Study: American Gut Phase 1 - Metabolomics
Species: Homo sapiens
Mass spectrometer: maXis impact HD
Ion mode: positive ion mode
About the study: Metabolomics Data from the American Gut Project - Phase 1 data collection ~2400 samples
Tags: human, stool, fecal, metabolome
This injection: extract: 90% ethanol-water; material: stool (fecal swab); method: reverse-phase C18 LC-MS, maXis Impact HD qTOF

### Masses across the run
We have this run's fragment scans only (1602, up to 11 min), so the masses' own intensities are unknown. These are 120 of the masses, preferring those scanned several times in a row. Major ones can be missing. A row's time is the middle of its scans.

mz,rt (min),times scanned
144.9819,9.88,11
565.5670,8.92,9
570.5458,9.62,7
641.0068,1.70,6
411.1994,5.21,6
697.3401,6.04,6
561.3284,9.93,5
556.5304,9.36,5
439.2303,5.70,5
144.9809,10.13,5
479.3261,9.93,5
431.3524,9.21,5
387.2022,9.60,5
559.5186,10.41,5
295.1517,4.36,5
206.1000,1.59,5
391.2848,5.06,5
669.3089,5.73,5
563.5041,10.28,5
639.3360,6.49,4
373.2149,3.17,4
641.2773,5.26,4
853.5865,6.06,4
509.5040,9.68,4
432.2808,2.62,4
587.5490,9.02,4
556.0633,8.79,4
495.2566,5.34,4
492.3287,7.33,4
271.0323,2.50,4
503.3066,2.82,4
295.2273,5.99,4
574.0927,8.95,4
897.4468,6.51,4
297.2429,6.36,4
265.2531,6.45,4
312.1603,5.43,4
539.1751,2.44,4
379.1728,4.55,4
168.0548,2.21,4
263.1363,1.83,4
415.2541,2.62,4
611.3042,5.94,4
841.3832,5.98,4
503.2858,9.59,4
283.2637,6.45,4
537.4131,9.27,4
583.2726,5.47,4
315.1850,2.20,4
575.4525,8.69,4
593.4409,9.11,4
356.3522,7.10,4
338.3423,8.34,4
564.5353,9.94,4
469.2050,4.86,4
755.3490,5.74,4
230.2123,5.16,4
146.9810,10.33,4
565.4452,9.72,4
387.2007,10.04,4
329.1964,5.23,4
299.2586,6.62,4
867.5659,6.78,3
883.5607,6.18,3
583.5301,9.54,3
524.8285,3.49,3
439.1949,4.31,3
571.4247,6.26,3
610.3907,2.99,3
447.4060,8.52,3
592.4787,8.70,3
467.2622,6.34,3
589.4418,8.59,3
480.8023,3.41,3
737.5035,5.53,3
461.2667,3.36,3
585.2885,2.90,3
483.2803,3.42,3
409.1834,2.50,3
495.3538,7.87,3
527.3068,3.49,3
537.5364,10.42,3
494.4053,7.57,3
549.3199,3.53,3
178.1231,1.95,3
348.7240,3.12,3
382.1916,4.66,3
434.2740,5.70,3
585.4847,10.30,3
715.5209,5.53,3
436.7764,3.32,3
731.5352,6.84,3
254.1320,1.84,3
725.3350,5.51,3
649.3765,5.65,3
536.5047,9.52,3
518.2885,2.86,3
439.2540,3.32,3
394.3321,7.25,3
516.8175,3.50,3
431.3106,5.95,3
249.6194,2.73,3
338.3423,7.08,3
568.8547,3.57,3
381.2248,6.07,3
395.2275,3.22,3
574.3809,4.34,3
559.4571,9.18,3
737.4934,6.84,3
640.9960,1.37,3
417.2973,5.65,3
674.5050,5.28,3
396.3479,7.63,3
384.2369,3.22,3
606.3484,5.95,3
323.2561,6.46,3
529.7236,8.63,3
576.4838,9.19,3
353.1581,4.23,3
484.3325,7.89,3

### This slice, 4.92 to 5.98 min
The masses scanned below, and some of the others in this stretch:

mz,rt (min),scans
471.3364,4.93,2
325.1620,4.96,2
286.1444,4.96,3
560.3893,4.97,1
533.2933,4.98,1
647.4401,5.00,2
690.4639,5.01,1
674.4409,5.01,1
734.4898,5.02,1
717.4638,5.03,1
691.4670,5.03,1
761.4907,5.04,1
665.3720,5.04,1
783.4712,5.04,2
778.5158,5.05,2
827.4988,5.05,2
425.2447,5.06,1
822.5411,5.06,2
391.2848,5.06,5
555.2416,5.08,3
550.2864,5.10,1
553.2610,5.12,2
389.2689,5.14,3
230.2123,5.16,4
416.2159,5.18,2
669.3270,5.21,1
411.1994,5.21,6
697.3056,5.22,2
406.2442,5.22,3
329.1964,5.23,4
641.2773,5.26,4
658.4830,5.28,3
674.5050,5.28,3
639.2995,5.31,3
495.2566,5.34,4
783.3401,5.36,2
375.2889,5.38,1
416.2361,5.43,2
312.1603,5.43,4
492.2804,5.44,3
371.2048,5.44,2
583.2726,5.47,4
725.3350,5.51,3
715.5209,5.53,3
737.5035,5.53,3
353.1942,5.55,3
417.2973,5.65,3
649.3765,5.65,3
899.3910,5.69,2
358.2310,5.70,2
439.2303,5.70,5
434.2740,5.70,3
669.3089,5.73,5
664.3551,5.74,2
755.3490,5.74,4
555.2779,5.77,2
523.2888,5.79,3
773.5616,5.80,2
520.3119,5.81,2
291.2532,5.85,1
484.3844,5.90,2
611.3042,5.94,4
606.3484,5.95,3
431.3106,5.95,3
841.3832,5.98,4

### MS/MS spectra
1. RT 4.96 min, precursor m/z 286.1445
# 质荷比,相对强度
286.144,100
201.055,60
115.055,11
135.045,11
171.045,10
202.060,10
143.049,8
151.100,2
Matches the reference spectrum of Piperine. Formula C17H19NO3, ion [M+H]+, structure O=C(C=CC=Cc1ccc2c(c1)OCO2)N1CCCCC1.
Peak formulas, by exact mass:
  286.144: C17H20NO3+ precursor
  201.055: C12H9O3+ (piece *C(=O)C=CC=Cc1ccc2c(c1)OCO2)
  171.045: C11H7O2+
  143.049: C10H7O+
  135.045: C8H7O2+
  115.055: C9H7+

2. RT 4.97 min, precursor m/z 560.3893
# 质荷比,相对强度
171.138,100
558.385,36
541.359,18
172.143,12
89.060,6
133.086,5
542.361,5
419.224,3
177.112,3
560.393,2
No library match. No confident formula. By mass alone: 171.138 C10H19O2+, 89.060 C4H9O2+.

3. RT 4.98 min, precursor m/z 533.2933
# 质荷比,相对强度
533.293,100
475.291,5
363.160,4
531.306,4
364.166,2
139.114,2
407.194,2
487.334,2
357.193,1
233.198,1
Tentative composition C24H46NaO11+. A better scan would help confirm this.

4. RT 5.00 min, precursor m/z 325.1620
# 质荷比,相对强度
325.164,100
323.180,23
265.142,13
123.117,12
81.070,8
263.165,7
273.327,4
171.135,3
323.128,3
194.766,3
Tentative composition C15H26NaO6+.

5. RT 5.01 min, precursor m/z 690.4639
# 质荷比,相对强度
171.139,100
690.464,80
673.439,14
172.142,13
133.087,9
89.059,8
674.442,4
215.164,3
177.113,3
[M+NH4]+ of C32H64O14, probably CCCCCCCC(=O)OCCOCCOCCOCCOCCOCCOCCOCCOCCOCCOCCOCCO. Class: Fatty Acyls.
Peak formulas, by exact mass:
  690.464: C32H68NO14+ precursor
  673.439: C32H65O14+ (loss of NH3)
  171.139: C10H19O2+ (piece *CCOC(=O)CCCCCCC)
  89.059: C4H9O2+ (piece *CCOCCO)
Structure candidates for C32H64O14 [M+NH4]+, most likely first:
  CCCCCCCC(=O)OCCOCCOCCOCCOCCOCCOCCOCCOCCOCCOCCOCCO (78%)
  none of these (22%)

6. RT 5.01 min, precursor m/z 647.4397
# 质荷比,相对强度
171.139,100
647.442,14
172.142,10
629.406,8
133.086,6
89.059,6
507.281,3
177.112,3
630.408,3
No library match. No confident formula. By mass alone: 171.139 C10H19O2+.

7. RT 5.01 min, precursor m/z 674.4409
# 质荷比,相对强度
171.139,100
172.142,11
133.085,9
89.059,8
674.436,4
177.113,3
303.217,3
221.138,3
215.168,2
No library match. Tentative formulas, best first: C42H60NO6+ 0.15. By mass alone: 171.139 C10H19O2+, 89.059 C4H9O2+.

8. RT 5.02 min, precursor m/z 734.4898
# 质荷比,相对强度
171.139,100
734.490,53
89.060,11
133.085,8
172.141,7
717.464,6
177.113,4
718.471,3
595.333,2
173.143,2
[M+NH4]+ of C34H68O15, probably CCCCCCCC(=O)OCCOCCOCCOCCOCCOCCOCCOCCOCCOCCOCCOCCOCCO.
Peak formulas, by exact mass:
  734.490: C34H72NO15+ precursor
  717.464: C34H69O15+ (loss of NH3)
  171.139: C10H19O2+ (piece *CCOC(=O)CCCCCCC)
  89.060: C4H9O2+ (piece *CCOCCO)
Structure candidates for C34H68O15 [M+NH4]+, most likely first:
  CCCCCCCC(=O)OCCOCCOCCOCCOCCOCCOCCOCCOCCOCCOCCOCCOCCO (74%)
  CCCCC(CC)C(=O)OCCOCCOCCOCCOCCOCCOCCOCCOCCOCCOCCOCCOCCO (4%)
  none of these (22%)

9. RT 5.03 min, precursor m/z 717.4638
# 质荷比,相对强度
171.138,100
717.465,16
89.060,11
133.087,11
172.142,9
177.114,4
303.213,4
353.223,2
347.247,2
Comes out with scan 8, and the two masses fit one molecule, C34H68O15, as [M+NH4]+ there and [M+H]+ here. [M+H]+ of C34H68O15, probably CCCCCCCC(=O)OCCOCCOCCOCCOCCOCCOCCOCCOCCOCCOCCOCCOCCO.
Peak formulas, by exact mass:
  717.465: C34H69O15+ precursor
  171.138: C10H19O2+ (piece *CCOC(=O)CCCCCCC)
  89.060: C4H9O2+ (piece *CCOCCO)
Structure candidates for C34H68O15 [M+H]+, most likely first:
  CCCCCCCC(=O)OCCOCCOCCOCCOCCOCCOCCOCCOCCOCCOCCOCCOCCO (75%)
  none of these (25%)

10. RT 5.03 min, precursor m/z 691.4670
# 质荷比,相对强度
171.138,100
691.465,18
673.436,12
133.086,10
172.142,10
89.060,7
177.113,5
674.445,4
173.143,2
[M+NH4]+ of C32H64O14, probably CCCCCCCC(=O)OCCOCCOCCOCCOCCOCCOCCOCCOCCOCCOCCOCCO. The selected precursor is its M+1 isotope peak.

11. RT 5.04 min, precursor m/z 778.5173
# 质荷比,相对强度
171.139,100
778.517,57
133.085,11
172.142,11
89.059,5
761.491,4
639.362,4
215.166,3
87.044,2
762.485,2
[M+NH4]+ of C36H72O16, probably CCCCCCCC(=O)OCCOCCOCCOCCOCCOCCOCCOCCOCCOCCOCCOCCOCCOCCO.
Peak formulas, by exact mass:
  778.517: C36H76NO16+ precursor
  761.491: C36H73O16+ (loss of NH3)
  171.139: C10H19O2+ (piece *CCOC(=O)CCCCCCC)
  89.059: C4H9O2+ (piece *CCOCCO)
Structure candidates for C36H72O16 [M+NH4]+, most likely first:
  CCCCCCCC(=O)OCCOCCOCCOCCOCCOCCOCCOCCOCCOCCOCCOCCOCCOCCO (72%)
  CCCCC(CC)C(=O)OCCOCCOCCOCCOCCOCCOCCOCCOCCOCCOCCOCCOCCOCCO (4%)
  none of these (24%)

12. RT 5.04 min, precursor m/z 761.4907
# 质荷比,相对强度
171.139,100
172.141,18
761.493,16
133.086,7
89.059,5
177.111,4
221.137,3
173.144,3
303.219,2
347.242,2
Comes out with scan 11, and together they fit one molecule, C36H72O16, as [M+NH4]+ there and [M+H]+ here. Tentatively CCCCCCCC(=O)OCCOCCOCCOCCOCCOCCOCCOCCOCCOCCOCCOCCOCCOCCO (C36H72O16, [M+H]+).
Peak formulas, by exact mass:
  761.493: C36H73O16+ precursor
  171.139: C10H19O2+
Structure candidates for C36H72O16 [M+H]+, most likely first:
  CCCCCCCC(=O)OCCOCCOCCOCCOCCOCCOCCOCCOCCOCCOCCOCCOCCOCCO (68%)
  CCCCC(CC)C(=O)OCCOCCOCCOCCOCCOCCOCCOCCOCCOCCOCCOCCOCCOCCO (6%)
  none of these (26%)

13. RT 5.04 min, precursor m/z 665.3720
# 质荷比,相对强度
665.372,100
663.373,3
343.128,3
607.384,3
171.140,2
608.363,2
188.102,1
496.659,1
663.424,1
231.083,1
The ion is C30H58NaO14+. Another ion of the same compound would help confirm this.

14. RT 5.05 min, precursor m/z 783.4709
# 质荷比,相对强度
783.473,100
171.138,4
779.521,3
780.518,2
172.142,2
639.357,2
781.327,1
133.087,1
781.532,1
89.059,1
Comes out with scan 11, and the two masses fit one molecule, C36H72O16, as [M+NH4]+ there and [M+Na]+ here. Tentatively CCCCCCCC(=O)OCCOCCOCCOCCOCCOCCOCCOCCOCCOCCOCCOCCOCCOCCO (C36H72O16, [M+Na]+).

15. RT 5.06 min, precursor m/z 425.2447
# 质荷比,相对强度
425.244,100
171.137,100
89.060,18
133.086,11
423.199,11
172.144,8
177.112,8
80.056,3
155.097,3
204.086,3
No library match. No confident formula. By mass alone: 89.060 C4H9O2+. Possible markers: 89.060 (polyethylene glycol unit).

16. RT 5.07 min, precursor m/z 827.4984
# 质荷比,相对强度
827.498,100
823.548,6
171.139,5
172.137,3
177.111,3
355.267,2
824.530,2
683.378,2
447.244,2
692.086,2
Tentative composition C38H76NaO17+. Another ion of the same compound would help confirm this.

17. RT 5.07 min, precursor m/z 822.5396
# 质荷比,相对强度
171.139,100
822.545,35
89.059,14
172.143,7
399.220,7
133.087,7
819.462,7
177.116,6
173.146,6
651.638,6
Tentatively CCCCCCCC(=O)OCCOCCOCCOCCOCCOCCOCCOCCOCCOCCOCCOCCOCCOCCOCCO (C38H76O17, [M+NH4]+). Class: Fatty Acyls. A better scan would help confirm this.
Peak formulas, by exact mass:
  822.545: C38H80NO17+ precursor
  171.139: C10H19O2+
  89.059: C4H9O2+
Structure candidates for C38H76O17 [M+NH4]+, most likely first:
  CCCCCCCC(=O)OCCOCCOCCOCCOCCOCCOCCOCCOCCOCCOCCOCCOCCOCCOCCO (61%)
  CCCCC(CC)C(=O)OCCOCCOCCOCCOCCOCCOCCOCCOCCOCCOCCOCCOCCOCCOCCO (3%)
  none of these (36%)

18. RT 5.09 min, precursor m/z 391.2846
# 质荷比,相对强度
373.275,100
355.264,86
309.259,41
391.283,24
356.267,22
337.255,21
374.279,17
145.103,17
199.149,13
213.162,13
Formula C24H38O4, ion [M+H]+. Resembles 12-Ketolithocholic acid (CC(CCC(=O)O)C1CCC2C3CCC4CC(O)CCC4(C)C3CC(=O)C12C) but not peak for peak; possibly an isomer.
Peak formulas, by exact mass:
  391.283: C24H39O4+ precursor
  373.275: C24H37O3+ (loss of H2O)
  355.264: C24H35O2+ (loss of 2 H2O)
  337.255: C24H33O+ (loss of 3 H2O)
  309.259: C23H33+
  199.149: C15H19+

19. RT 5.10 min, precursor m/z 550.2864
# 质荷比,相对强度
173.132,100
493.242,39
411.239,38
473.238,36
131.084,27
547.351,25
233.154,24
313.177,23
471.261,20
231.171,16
The ion is C25H44NO12+.
Peak formulas, by exact mass:
  473.238: C23H37O10+ (loss of C2H7NO2)
  471.261: C24H39O9+ (loss of CH5NO3)
  411.239: C22H35O7+
  233.154: C15H21O2+
  173.132: C13H17+

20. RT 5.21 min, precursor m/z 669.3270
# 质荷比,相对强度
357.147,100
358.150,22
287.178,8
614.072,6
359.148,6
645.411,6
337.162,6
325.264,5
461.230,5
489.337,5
C36H42FN8O4+ fits the precursor's mass; [M+H]+ of C36H41FN8O4. Structure not assigned.
Peak formulas, by exact mass:
  287.178: C14H24FN2O3+

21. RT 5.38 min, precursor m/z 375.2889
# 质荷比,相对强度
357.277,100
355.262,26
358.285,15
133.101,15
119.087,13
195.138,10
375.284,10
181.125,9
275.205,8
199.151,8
The ion is C24H39O3+.
Peak formulas, by exact mass:
  358.285: C24H38O2+•
  357.277: C24H37O2+ (loss of H2O)
  195.138: C12H19O2+

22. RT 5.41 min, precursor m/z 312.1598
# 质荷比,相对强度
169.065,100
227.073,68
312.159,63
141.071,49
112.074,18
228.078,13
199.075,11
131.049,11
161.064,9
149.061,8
The ion is C19H22NO3+. Class: Benzodioxoles.
Peak formulas, by exact mass:
  312.159: C19H22NO3+ precursor
  199.075: C13H11O2+
  169.065: C12H9O+
  141.071: C11H9+
  131.049: C9H7O+

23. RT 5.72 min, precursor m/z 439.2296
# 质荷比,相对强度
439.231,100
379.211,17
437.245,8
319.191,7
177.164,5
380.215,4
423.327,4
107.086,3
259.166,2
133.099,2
Likely formula C21H36O8 ([M+Na]+, ion C21H36NaO8+). Class: Carboxylic acids and derivatives.
Peak formulas, by exact mass:
  439.231: C21H36NaO8+ precursor
  319.191: C19H27O4+
  259.166: C15H24NaO2+
  177.164: C13H21+
  107.086: C8H11+

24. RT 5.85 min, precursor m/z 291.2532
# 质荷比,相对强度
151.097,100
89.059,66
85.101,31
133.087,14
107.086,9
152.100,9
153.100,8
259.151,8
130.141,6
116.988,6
Likely formula C16H34O4 ([M+H]+, ion C16H35O4+).
Peak formulas, by exact mass:
  151.097: C6H15O4+
  107.086: C8H11+
  85.101: C6H13+

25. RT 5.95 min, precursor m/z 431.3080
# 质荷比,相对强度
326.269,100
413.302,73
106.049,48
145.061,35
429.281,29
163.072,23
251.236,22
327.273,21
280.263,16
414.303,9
Likely formula C22H42N2O6 ([M+H]+, ion C22H43N2O6+).
Peak formulas, by exact mass:
  413.302: C22H41N2O5+ (loss of H2O)
  326.269: C19H36NO3+
  280.263: C18H34NO+
  251.236: C17H31O+
  163.072: C5H11N2O4+
  145.061: C5H9N2O3+
  106.049: C3H8NO3+
Structure candidates for C22H42N2O6 [M+H]+, most likely first:
  N-3-hydroxy-13-methyl-hexadecanoyl glycyl-serine, CC(C)CCCCCCCCCCCC(O)CC(=O)NCC(=O)NC(CO)C(=O)O (46%)
  CCCCCCCCCCCCCCC(O)CC(=O)NCC(=O)NC(CO)C(=O)O (in silico) (4%)
  none of these (50%)

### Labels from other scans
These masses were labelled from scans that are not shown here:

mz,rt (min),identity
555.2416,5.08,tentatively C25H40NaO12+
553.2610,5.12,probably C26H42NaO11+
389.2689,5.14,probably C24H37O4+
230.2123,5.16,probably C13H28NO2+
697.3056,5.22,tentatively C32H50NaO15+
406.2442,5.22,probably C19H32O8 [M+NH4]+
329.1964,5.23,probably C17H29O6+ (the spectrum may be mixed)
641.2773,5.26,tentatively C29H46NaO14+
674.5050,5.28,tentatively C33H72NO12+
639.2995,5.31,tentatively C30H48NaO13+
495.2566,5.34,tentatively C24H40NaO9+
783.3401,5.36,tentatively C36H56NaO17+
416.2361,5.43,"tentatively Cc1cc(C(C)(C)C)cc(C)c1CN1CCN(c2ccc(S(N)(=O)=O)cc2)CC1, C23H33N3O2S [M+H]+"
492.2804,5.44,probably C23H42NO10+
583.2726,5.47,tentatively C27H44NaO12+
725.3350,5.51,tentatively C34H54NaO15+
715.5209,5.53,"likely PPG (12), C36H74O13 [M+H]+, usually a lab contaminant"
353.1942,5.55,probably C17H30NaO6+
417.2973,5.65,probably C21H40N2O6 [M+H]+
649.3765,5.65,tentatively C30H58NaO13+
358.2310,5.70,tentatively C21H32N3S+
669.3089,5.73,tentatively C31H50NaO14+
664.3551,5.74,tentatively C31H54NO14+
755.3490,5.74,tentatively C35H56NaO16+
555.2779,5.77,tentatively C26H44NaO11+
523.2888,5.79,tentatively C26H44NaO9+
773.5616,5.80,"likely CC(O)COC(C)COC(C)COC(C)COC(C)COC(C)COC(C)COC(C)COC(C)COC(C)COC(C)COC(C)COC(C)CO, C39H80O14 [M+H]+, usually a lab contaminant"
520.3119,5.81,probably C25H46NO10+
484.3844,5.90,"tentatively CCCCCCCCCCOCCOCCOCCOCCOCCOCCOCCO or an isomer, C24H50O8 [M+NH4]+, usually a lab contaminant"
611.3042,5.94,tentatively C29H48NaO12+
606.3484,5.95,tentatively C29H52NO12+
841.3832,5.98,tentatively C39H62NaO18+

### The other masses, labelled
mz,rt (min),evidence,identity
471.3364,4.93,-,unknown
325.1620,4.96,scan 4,tentatively C15H26NaO6+
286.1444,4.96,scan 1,"putatively Piperine, C17H19NO3 [M+H]+"
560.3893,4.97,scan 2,unknown
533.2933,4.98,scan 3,tentatively C24H46NaO11+
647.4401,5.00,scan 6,unknown
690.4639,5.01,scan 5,"likely CCCCCCCC(=O)OCCOCCOCCOCCOCCOCCOCCOCCOCCOCCOCCOCCO, C32H64O14 [M+NH4]+, usually a lab contaminant"
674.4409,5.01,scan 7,unknown
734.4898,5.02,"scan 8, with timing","probably [M+NH4]+ of the molecule that gives 717.4638 (C34H68O15), usually a lab contaminant"
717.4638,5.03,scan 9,"likely CCCCCCCC(=O)OCCOCCOCCOCCOCCOCCOCCOCCOCCOCCOCCOCCOCCO, C34H68O15 [M+H]+, usually a lab contaminant"
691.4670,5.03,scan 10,perhaps an isotope peak of C32H68NO14+
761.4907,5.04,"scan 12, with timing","probably [M+H]+ of the molecule that gives 778.5158 (C36H72O16), usually a lab contaminant"
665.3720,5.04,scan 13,probably C30H58NaO14+
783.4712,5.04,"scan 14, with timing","probably [M+Na]+ of the molecule that gives 778.5158 (C36H72O16), usually a lab contaminant"
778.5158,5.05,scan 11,"likely CCCCCCCC(=O)OCCOCCOCCOCCOCCOCCOCCOCCOCCOCCOCCOCCOCCOCCO, C36H72O16 [M+NH4]+, usually a lab contaminant"
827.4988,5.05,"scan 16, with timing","probably [M+Na]+ of the molecule that gives 822.5411 (C38H76O17), usually a lab contaminant"
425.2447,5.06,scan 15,unknown
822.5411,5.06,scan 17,"tentatively CCCCCCCC(=O)OCCOCCOCCOCCOCCOCCOCCOCCOCCOCCOCCOCCOCCOCCOCCO, C38H76O17 [M+NH4]+, usually a lab contaminant"
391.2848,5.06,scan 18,"tentatively 12-Ketolithocholic acid or an isomer, C24H38O4 [M+H]+"
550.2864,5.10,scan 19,C25H44NO12+
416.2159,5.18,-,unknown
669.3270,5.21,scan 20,probably C36H41FN8O4 [M+H]+
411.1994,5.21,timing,probably [M+Na]+ of the molecule that gives 406.2442 (C19H32O8)
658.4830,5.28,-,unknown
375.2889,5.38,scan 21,C24H39O3+
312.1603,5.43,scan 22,C19H22NO3+
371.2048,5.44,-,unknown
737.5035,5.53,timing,"probably [M+Na]+ of the molecule that gives 715.5209 (likely PPG (12)), usually a lab contaminant"
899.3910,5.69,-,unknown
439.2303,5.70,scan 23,probably C21H36O8 [M+Na]+
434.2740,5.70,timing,probably [M+NH4]+ of the molecule that gives 439.2303 (C21H36O8)
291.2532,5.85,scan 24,probably C16H34O4 [M+H]+
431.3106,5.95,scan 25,probably C22H42N2O6 [M+H]+

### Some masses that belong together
- At 5.03 min, 2 masses probably come from one molecule, likely CCCCCCCC(=O)OCCOCCOCCOCCOCCOCCOCCOCCOCCOCCOCCOCCOCCO (C34H68O15), usually a lab contaminant: 717.4638 [M+H]+ and 734.4898 [M+NH4]+.
- At 5.05 min, 3 masses probably come from one molecule, likely CCCCCCCC(=O)OCCOCCOCCOCCOCCOCCOCCOCCOCCOCCOCCOCCOCCOCCO (C36H72O16), usually a lab contaminant: 778.5158 [M+NH4]+, 761.4907 [M+H]+ and 783.4712 [M+Na]+.
- At 5.06 min, 2 masses probably come from one molecule, tentatively CCCCCCCC(=O)OCCOCCOCCOCCOCCOCCOCCOCCOCCOCCOCCOCCOCCOCCOCCO (C38H76O17), usually a lab contaminant: 822.5411 [M+NH4]+ and 827.4988 [M+Na]+.
- At 5.22 min, 2 masses probably come from one molecule, C19H32O8: 406.2442 [M+NH4]+ and 411.1994 [M+Na]+.
- At 5.53 min, 2 masses probably come from one molecule, likely PPG (12) (C36H74O13), usually a lab contaminant: 715.5209 [M+H]+ and 737.5035 [M+Na]+.
- At 5.70 min, 2 masses probably come from one molecule, C21H36O8: 439.2303 [M+Na]+ and 434.2740 [M+NH4]+.